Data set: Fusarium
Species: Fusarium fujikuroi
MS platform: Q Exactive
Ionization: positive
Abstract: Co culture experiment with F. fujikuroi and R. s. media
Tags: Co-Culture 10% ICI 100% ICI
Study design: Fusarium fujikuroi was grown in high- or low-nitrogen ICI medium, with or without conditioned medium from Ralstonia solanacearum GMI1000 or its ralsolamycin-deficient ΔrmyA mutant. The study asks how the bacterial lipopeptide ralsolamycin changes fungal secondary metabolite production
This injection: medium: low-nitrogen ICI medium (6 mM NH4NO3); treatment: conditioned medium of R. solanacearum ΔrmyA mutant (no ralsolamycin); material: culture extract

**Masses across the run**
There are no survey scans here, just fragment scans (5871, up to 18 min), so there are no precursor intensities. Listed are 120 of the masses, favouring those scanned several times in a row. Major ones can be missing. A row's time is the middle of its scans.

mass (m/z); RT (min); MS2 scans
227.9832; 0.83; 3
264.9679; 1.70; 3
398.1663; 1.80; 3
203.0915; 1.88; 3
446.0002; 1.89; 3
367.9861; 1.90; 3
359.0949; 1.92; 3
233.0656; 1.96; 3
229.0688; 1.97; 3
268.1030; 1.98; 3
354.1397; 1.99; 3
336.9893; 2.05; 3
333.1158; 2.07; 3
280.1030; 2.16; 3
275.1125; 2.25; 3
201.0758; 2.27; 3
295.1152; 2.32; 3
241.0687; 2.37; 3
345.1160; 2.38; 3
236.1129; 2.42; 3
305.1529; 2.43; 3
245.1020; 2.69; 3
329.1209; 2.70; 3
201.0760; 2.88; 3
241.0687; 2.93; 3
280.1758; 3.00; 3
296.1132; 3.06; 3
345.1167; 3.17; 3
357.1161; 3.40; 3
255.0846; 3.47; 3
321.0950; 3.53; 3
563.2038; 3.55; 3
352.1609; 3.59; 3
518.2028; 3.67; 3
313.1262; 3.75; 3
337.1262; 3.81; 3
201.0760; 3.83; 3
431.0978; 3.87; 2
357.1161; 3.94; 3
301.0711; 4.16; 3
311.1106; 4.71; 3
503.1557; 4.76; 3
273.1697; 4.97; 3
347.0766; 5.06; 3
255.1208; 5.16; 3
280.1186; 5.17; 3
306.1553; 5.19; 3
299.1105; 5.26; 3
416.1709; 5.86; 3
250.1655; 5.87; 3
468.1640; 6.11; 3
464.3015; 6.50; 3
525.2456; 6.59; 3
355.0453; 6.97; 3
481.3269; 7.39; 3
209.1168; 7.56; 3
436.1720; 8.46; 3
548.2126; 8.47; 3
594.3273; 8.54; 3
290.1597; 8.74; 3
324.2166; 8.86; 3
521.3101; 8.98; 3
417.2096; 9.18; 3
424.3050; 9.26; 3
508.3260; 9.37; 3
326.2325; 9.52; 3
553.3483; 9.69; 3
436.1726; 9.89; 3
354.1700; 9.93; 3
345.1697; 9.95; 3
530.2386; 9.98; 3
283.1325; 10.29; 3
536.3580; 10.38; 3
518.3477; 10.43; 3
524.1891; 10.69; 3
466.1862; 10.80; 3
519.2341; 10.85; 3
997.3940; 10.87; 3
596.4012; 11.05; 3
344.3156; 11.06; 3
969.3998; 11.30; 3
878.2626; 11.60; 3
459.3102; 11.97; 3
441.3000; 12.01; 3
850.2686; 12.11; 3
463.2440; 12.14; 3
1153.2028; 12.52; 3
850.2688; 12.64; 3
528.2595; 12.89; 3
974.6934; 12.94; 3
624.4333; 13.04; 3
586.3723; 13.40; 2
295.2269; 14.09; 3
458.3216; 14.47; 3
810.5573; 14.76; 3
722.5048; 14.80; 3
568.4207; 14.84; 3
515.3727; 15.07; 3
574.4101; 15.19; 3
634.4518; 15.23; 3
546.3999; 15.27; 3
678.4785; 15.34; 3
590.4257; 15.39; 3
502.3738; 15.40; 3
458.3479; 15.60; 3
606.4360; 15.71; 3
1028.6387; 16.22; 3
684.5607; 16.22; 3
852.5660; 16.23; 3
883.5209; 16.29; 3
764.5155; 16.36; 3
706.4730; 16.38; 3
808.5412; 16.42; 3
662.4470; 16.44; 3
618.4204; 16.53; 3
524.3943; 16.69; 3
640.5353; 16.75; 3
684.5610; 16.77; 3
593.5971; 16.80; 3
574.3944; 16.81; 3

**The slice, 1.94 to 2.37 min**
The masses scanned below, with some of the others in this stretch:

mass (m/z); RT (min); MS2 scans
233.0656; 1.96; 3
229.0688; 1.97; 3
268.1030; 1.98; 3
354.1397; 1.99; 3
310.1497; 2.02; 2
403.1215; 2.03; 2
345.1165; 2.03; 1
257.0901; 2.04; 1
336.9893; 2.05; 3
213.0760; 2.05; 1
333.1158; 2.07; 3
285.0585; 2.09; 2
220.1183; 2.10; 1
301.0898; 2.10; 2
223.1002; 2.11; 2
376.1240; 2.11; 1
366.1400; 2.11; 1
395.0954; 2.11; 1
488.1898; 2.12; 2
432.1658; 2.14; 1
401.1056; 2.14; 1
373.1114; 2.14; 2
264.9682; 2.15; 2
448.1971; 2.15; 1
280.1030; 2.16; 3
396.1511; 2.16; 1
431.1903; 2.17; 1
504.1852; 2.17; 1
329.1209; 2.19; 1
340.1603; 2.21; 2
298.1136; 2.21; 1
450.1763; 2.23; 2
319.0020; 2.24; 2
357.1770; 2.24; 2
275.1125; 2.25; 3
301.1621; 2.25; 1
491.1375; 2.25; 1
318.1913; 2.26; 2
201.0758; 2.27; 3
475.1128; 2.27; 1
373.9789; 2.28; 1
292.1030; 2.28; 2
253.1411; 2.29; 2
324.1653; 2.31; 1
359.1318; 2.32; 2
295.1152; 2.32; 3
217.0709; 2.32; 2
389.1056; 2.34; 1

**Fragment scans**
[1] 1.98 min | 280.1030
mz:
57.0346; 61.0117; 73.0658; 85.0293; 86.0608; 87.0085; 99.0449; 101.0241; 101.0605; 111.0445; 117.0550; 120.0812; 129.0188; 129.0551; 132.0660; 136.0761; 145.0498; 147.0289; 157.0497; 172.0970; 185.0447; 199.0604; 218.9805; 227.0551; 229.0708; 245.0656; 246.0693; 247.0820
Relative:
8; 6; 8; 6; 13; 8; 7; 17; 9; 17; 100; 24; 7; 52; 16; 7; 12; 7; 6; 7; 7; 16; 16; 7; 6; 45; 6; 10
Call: Ion formula probably C10H18NO8+. A better scan would help confirm this. (p = 0.71).
Peaks:
m/z 57.0346 C3H5O+
m/z 73.0658 C4H9O+
m/z 85.0293 C4H5O2+
m/z 87.0085 C3H3O3+
m/z 99.0449 C5H7O2+
m/z 101.0241 C4H5O3+
m/z 101.0605 C5H9O2+
m/z 111.0445 C6H7O2+
m/z 117.0550 C5H9O3+
m/z 129.0188 C5H5O4+
m/z 129.0551 C6H9O3+
m/z 145.0498 C6H9O4+
m/z 147.0289 C5H7O5+
m/z 157.0497 C7H9O4+
m/z 172.0970 C8H14NO3+
m/z 185.0447 C8H9O5+
m/z 199.0604 C9H11O5+
m/z 227.0551 C10H11O6+
m/z 245.0656 C10H13O7+

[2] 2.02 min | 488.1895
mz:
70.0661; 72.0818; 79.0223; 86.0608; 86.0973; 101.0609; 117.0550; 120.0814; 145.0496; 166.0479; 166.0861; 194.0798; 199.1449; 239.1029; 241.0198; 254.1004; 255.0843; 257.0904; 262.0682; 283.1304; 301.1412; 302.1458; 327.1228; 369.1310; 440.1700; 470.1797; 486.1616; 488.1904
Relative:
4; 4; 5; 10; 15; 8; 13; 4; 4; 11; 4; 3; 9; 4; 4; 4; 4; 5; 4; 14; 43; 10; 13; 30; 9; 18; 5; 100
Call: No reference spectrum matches. Formula candidates: C23H31NNaO9+, score 0.66. If right, neutral C23H31NO9, [M+Na]+. If C23H31NNaO9+: fragments: 470.1797 C23H29NNaO8+, 440.1700 C22H27NNaO7+, 369.1310 C19H22NaO6+, 301.1412 C16H22NaO4+, 283.1304 C16H20NaO3+, 255.0843 C10H16NaO6+, 254.1004 C10H17NNaO5+, 194.0798 C8H13NNaO3+, 166.0861 C9H12NO2+, 166.0479 C6H9NNaO3+, 145.0496 C6H9O4+, 120.0814 C8H10N+, 117.0550 C5H9O3+, 101.0609 C5H9O2+, 86.0973 C5H12N+, 86.0608 C4H8NO+, 72.0818 C4H10N+, 70.0661 C4H8N+. Mass differences fit H2O to 470.1797.

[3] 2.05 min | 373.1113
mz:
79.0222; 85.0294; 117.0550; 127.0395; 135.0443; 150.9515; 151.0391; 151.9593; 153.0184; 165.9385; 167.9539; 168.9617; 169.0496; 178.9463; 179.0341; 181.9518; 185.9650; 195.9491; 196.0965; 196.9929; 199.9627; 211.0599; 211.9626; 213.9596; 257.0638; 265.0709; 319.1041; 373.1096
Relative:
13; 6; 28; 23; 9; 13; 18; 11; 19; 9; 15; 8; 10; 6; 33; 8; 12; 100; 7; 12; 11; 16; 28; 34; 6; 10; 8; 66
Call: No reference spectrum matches. No confident formula. Mass differences fit C6H10O5 to 211.0599. Low-mass fragments fit 127.0395 C6H7O3+, 117.0550 C5H9O3+, 85.0294 C4H5O2+.

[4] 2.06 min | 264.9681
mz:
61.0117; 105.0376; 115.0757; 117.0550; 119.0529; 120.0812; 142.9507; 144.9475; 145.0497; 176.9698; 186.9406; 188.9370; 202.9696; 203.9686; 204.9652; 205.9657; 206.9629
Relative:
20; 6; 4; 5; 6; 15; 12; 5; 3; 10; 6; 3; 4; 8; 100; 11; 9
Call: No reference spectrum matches. No confident formula.

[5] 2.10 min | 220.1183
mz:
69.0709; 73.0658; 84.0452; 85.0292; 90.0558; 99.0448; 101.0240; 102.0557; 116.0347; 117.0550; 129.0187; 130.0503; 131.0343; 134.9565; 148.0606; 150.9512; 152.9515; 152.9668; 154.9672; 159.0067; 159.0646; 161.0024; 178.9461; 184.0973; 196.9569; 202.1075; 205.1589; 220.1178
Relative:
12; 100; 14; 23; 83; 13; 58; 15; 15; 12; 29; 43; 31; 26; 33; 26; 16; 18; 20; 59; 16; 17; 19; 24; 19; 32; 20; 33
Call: Likely formula C9H17NO5 ([M+H]+, ion C9H18NO5+). (p = 0.77).
Peaks:
m/z 69.0709 C5H9+
m/z 73.0658 C4H9O+
m/z 84.0452 C4H6NO+
m/z 85.0292 C4H5O2+
m/z 90.0558 C3H8NO2+
m/z 99.0448 C5H7O2+
m/z 101.0240 C4H5O3+
m/z 102.0557 C4H8NO2+
m/z 116.0347 C4H6NO3+
m/z 117.0550 C5H9O3+
m/z 130.0503 C5H8NO3+
m/z 131.0343 C5H7O4+
m/z 148.0606 C5H10NO4+
m/z 184.0973 C9H14NO3+
m/z 202.1075 C9H16NO4+
m/z 220.1178 C9H18NO5+ (precursor)
Ranked candidates for C9H17NO5 [M+H]+:
pantothenic acid, CC(C)(CO)C(O)C(=O)NCCC(=O)O: 0.24
not listed: 0.76

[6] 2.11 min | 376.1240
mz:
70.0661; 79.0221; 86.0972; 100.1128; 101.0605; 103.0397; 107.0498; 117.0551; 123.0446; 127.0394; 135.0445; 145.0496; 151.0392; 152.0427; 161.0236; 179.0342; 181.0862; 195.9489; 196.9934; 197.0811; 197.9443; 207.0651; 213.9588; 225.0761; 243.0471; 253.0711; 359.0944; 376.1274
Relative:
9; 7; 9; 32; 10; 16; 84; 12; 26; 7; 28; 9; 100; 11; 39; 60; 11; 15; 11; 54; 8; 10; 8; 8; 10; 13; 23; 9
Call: Precursor ion composition C15H22NO10+; no structure assigned.
Peaks:
m/z 101.0605 C5H9O2+
m/z 103.0397 C4H7O3+
m/z 107.0498 C7H7O+
m/z 117.0551 C5H9O3+
m/z 123.0446 C7H7O2+
m/z 127.0394 C6H7O3+
m/z 135.0445 C8H7O2+
m/z 145.0496 C6H9O4+
m/z 151.0392 C8H7O3+
m/z 161.0236 C9H5O3+
m/z 179.0342 C9H7O4+
m/z 181.0862 C10H13O3+
m/z 197.0811 C10H13O4+
m/z 207.0651 C11H11O4+
m/z 225.0761 C11H13O5+
m/z 253.0711 C12H13O6+
m/z 376.1274 C15H22NO10+ (precursor)

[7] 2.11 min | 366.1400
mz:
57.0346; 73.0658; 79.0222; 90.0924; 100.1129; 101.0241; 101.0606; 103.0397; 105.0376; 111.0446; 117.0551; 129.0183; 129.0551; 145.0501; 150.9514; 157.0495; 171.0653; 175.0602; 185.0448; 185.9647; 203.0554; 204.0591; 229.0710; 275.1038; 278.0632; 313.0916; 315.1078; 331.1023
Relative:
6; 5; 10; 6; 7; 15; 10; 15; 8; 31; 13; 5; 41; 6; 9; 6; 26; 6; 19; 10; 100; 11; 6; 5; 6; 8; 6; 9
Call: Ion formula probably C14H24NO10+. Another ion of the same compound would help confirm this. (p = 0.68).
Peaks:
m/z 57.0346 C3H5O+
m/z 73.0658 C4H9O+
m/z 90.0924 C4H12NO+
m/z 100.1129 C6H14N+
m/z 101.0241 C4H5O3+
m/z 101.0606 C5H9O2+
m/z 103.0397 C4H7O3+
m/z 111.0446 C6H7O2+
m/z 117.0551 C5H9O3+
m/z 129.0183 C5H5O4+
m/z 129.0551 C6H9O3+
m/z 145.0501 C6H9O4+
m/z 157.0495 C7H9O4+
m/z 171.0653 C8H11O4+
m/z 175.0602 C7H11O5+
m/z 185.0448 C8H9O5+
m/z 203.0554 C8H11O6+
m/z 229.0710 C10H13O6+
m/z 313.0916 C14H17O8+
m/z 331.1023 C14H19O9+

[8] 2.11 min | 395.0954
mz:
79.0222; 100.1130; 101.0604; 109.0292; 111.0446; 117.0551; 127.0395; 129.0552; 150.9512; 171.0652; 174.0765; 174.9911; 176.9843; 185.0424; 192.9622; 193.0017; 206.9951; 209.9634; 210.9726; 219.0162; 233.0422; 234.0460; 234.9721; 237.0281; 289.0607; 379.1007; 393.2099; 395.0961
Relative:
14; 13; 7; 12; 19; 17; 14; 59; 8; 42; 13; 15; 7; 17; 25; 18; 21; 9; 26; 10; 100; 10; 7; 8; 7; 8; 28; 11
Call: Ion formula probably C16H20NaO10+. Another ion of the same compound would help confirm this. (p = 0.68).
Peaks:
m/z 101.0604 C5H9O2+
m/z 109.0292 C6H5O2+
m/z 111.0446 C6H7O2+
m/z 117.0551 C5H9O3+
m/z 127.0395 C6H7O3+
m/z 129.0552 C6H9O3+
m/z 171.0652 C8H11O4+
m/z 185.0424 C6H10NaO5+
m/z 233.0422 C10H10NaO5+
m/z 395.0961 C16H20NaO10+ (precursor)

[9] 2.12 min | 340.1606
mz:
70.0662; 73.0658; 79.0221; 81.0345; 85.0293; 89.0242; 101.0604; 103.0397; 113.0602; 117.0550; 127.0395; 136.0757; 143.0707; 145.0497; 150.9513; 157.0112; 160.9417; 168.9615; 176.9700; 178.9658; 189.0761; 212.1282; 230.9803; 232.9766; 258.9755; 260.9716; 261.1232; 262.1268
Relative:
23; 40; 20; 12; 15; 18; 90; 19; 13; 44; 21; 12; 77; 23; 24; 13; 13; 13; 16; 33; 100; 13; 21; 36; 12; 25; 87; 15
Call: Ion formula probably C13H26NO9+. Another ion of the same compound would help confirm this. (p = 0.51).
Peaks:
m/z 70.0662 C4H8N+
m/z 73.0658 C4H9O+
m/z 81.0345 C5H5O+
m/z 85.0293 C4H5O2+
m/z 89.0242 C3H5O3+
m/z 101.0604 C5H9O2+
m/z 103.0397 C4H7O3+
m/z 113.0602 C6H9O2+
m/z 117.0550 C5H9O3+
m/z 127.0395 C6H7O3+
m/z 136.0757 C8H10NO+
m/z 143.0707 C7H11O3+
m/z 145.0497 C6H9O4+
m/z 189.0761 C8H13O5+
m/z 212.1282 C11H18NO3+

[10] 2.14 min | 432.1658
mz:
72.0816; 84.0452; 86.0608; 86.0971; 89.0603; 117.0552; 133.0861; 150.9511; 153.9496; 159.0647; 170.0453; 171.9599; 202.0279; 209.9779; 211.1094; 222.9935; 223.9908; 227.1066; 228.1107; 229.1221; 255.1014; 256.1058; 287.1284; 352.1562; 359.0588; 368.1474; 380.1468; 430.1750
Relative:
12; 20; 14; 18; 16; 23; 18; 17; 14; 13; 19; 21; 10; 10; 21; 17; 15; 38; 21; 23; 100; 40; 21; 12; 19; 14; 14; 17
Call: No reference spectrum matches. No confident formula. Low-mass fragments fit 117.0552 C5H9O3+, 89.0603 C4H9O2+, 86.0971 C5H12N+, 86.0608 C4H8NO+, 84.0452 C4H6NO+, 72.0816 C4H10N+. Possible markers: 89.0603 (polyethylene glycol unit), 86.0971 (leucine or isoleucine immonium), 84.0452 (glutamate or glutamine fragment).

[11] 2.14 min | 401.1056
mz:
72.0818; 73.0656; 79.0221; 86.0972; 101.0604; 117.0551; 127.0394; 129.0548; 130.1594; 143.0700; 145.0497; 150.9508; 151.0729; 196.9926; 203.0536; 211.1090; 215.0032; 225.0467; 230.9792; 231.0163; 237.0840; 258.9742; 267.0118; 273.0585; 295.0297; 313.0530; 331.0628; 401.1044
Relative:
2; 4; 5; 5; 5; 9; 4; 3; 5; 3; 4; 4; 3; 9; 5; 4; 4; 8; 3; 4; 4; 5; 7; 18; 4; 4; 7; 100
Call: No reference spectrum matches. No confident formula. Low-mass fragments fit 130.1594 C8H20N+, 127.0394 C6H7O3+, 117.0551 C5H9O3+, 101.0604 C5H9O2+, 86.0972 C5H12N+, 73.0656 C4H9O+. Possible markers: 86.0972 (leucine or isoleucine immonium).

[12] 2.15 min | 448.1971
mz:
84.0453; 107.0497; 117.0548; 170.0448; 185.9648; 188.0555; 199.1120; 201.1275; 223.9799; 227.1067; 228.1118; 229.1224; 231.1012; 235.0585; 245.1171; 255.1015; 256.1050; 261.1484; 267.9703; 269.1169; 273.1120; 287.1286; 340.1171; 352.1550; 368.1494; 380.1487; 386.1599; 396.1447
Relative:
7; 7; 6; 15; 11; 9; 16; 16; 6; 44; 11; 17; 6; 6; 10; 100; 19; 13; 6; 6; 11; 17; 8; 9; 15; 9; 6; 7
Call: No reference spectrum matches. Formula candidates: C23H30NO8+, score 0.70. If C23H30NO8+: assigned ions: 396.1447 C22H22NO6+, 386.1599 C21H24NO6+, 368.1494 C21H22NO5+, 352.1550 C21H22NO4+, 287.1286 C17H19O4+, 273.1120 C16H17O4+, 261.1484 C16H21O3+, 255.1015 C16H15O3+, 245.1171 C15H17O3+, 229.1224 C15H17O2+, 227.1067 C15H15O2+, 201.1275 C14H17O+, 199.1120 C14H15O+, 188.0555 C7H10NO5+, 170.0448 C7H8NO4+, 117.0548 C5H9O3+, 107.0497 C7H7O+.

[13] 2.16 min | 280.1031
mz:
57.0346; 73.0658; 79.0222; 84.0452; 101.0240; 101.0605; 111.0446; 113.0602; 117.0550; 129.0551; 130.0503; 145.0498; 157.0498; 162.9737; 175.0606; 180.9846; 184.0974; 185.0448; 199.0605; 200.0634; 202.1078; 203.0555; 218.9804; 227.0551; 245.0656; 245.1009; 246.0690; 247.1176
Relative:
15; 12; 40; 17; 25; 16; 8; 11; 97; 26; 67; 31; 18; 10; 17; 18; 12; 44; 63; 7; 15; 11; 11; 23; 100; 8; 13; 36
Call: Ion formula probably C10H18NO8+. (p = 0.82).
Peaks:
m/z 57.0346 C3H5O+
m/z 73.0658 C4H9O+
m/z 101.0240 C4H5O3+
m/z 101.0605 C5H9O2+
m/z 111.0446 C6H7O2+
m/z 113.0602 C6H9O2+
m/z 117.0550 C5H9O3+
m/z 129.0551 C6H9O3+
m/z 145.0498 C6H9O4+
m/z 157.0498 C7H9O4+
m/z 175.0606 C7H11O5+
m/z 184.0974 C9H14NO3+
m/z 185.0448 C8H9O5+
m/z 199.0605 C9H11O5+
m/z 202.1078 C9H16NO4+
m/z 203.0555 C8H11O6+
m/z 227.0551 C10H11O6+
m/z 245.0656 C10H13O7+

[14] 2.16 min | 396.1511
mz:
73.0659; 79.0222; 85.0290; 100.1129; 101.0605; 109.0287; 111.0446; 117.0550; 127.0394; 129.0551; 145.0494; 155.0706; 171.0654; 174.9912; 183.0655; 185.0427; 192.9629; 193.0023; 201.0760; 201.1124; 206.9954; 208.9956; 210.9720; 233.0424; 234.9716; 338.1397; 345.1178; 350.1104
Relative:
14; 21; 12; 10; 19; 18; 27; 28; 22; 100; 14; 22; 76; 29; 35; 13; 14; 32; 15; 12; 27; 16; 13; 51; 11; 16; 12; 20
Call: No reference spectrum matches. No confident formula. Mass differences fit C2H6O to 350.1104. Low-mass fragments fit 129.0551 C6H9O3+, 127.0394 C6H7O3+, 117.0550 C5H9O3+, 111.0446 C6H7O2+, 109.0287 C6H5O2+, 101.0605 C5H9O2+, 100.1129 C6H14N+, 85.0290 C4H5O2+.

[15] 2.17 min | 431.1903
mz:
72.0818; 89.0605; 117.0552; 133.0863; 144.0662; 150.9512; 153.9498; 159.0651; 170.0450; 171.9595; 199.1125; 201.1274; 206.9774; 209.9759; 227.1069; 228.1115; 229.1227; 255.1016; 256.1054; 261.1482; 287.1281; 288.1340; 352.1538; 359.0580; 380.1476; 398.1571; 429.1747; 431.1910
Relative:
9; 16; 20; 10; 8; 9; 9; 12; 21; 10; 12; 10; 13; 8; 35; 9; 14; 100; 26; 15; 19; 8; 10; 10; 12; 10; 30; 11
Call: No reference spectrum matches. No confident formula. Low-mass fragments fit 144.0662 C6H10NO3+, 133.0863 C6H13O3+, 117.0552 C5H9O3+, 89.0605 C4H9O2+, 72.0818 C4H10N+. Possible markers: 89.0605 (polyethylene glycol unit).

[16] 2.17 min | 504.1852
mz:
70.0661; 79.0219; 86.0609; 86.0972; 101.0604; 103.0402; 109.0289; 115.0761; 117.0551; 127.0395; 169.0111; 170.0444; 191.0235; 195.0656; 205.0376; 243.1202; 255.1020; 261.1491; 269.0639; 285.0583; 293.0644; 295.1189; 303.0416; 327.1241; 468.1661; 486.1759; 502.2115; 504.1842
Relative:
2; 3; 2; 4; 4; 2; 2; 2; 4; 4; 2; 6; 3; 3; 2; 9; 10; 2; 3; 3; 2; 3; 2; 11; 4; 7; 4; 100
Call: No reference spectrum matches. No confident formula. Mass differences fit H2O to 486.1759, 2 H2O to 468.1661. Low-mass fragments fit 127.0395 C6H7O3+, 117.0551 C5H9O3+, 115.0761 C6H11O2+, 109.0289 C6H5O2+, 101.0604 C5H9O2+, 86.0972 C5H12N+, 86.0609 C4H8NO+, 70.0661 C4H8N+. Possible markers: 86.0972 (leucine or isoleucine immonium), 70.0661 (proline immonium).

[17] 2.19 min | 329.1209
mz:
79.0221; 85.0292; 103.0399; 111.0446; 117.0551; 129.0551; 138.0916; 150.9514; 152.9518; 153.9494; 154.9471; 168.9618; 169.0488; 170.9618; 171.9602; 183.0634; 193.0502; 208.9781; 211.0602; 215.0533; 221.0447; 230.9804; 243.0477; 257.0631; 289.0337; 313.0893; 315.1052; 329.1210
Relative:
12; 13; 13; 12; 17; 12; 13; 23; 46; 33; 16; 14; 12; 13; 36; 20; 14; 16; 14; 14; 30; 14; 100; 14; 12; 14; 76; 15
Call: Ion formula probably C13H22NaO8+. Another ion of the same compound would help confirm this. (p = 0.62).
Peaks:
m/z 85.0292 C4H5O2+
m/z 103.0399 C4H7O3+
m/z 111.0446 C6H7O2+
m/z 117.0551 C5H9O3+
m/z 129.0551 C6H9O3+
m/z 169.0488 C6H10NaO4+
m/z 183.0634 C7H12NaO4+
m/z 193.0502 C10H9O4+
m/z 211.0602 C10H11O5+
m/z 215.0533 C7H12NaO6+
m/z 243.0477 C8H12NaO7+
m/z 257.0631 C9H14NaO7+
m/z 313.0893 C12H18NaO8+
m/z 315.1052 C12H20NaO8+
m/z 329.1210 C13H22NaO8+ (precursor)

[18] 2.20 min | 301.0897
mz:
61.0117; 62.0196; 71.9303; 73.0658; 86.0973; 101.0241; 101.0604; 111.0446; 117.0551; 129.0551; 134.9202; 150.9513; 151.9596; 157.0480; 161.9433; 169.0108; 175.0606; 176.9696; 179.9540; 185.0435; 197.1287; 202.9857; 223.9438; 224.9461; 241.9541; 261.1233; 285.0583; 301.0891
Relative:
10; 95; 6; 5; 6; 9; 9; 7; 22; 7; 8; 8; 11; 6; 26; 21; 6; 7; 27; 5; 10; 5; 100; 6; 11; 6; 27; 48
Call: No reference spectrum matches. No confident formula. Low-mass fragments fit 129.0551 C6H9O3+, 117.0551 C5H9O3+, 111.0446 C6H7O2+, 101.0604 C5H9O2+, 101.0241 C4H5O3+, 86.0973 C5H12N+, 73.0658 C4H9O+.

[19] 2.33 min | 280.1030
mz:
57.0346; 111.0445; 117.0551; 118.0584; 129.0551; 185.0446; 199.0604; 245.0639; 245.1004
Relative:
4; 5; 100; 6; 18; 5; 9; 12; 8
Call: Likely formula C10H14O8 ([M+NH4]+, ion C10H18NO8+). (p = 0.94).
Peaks:
m/z 57.0346 C3H5O+
m/z 111.0445 C6H7O2+
m/z 117.0551 C5H9O3+
m/z 129.0551 C6H9O3+
m/z 185.0446 C8H9O5+
m/z 199.0604 C9H11O5+

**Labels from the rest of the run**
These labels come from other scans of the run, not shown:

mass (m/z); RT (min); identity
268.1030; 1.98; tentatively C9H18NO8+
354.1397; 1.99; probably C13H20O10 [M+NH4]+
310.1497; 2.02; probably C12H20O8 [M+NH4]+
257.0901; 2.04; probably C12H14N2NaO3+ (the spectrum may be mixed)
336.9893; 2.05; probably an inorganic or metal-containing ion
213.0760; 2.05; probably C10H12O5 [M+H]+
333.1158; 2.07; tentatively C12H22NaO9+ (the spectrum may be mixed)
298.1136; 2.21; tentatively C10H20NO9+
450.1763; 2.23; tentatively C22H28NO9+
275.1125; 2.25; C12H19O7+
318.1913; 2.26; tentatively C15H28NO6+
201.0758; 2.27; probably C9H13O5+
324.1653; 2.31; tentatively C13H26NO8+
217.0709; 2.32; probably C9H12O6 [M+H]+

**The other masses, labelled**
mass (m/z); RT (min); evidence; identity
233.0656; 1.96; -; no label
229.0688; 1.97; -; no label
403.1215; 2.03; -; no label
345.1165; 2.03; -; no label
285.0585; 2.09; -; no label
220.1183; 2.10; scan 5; probably C9H17NO5 [M+H]+
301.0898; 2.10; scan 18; no label
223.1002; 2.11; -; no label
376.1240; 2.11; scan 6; C15H22NO10+
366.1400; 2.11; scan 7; tentatively C14H24NO10+
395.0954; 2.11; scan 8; tentatively C16H20NaO10+
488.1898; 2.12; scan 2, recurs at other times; no label (perhaps background, or a peak's tail)
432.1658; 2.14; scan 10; no label
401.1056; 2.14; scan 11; no label
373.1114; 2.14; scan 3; no label
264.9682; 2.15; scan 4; no label
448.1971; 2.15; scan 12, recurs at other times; no label (perhaps background, or a peak's tail)
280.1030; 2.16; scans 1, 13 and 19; probably C10H14O8 [M+NH4]+
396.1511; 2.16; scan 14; no label
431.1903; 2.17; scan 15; no label
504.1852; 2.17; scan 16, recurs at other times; no label (perhaps background, or a peak's tail)
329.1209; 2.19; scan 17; tentatively C13H22NaO8+
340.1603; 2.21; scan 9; tentatively C13H26NO9+
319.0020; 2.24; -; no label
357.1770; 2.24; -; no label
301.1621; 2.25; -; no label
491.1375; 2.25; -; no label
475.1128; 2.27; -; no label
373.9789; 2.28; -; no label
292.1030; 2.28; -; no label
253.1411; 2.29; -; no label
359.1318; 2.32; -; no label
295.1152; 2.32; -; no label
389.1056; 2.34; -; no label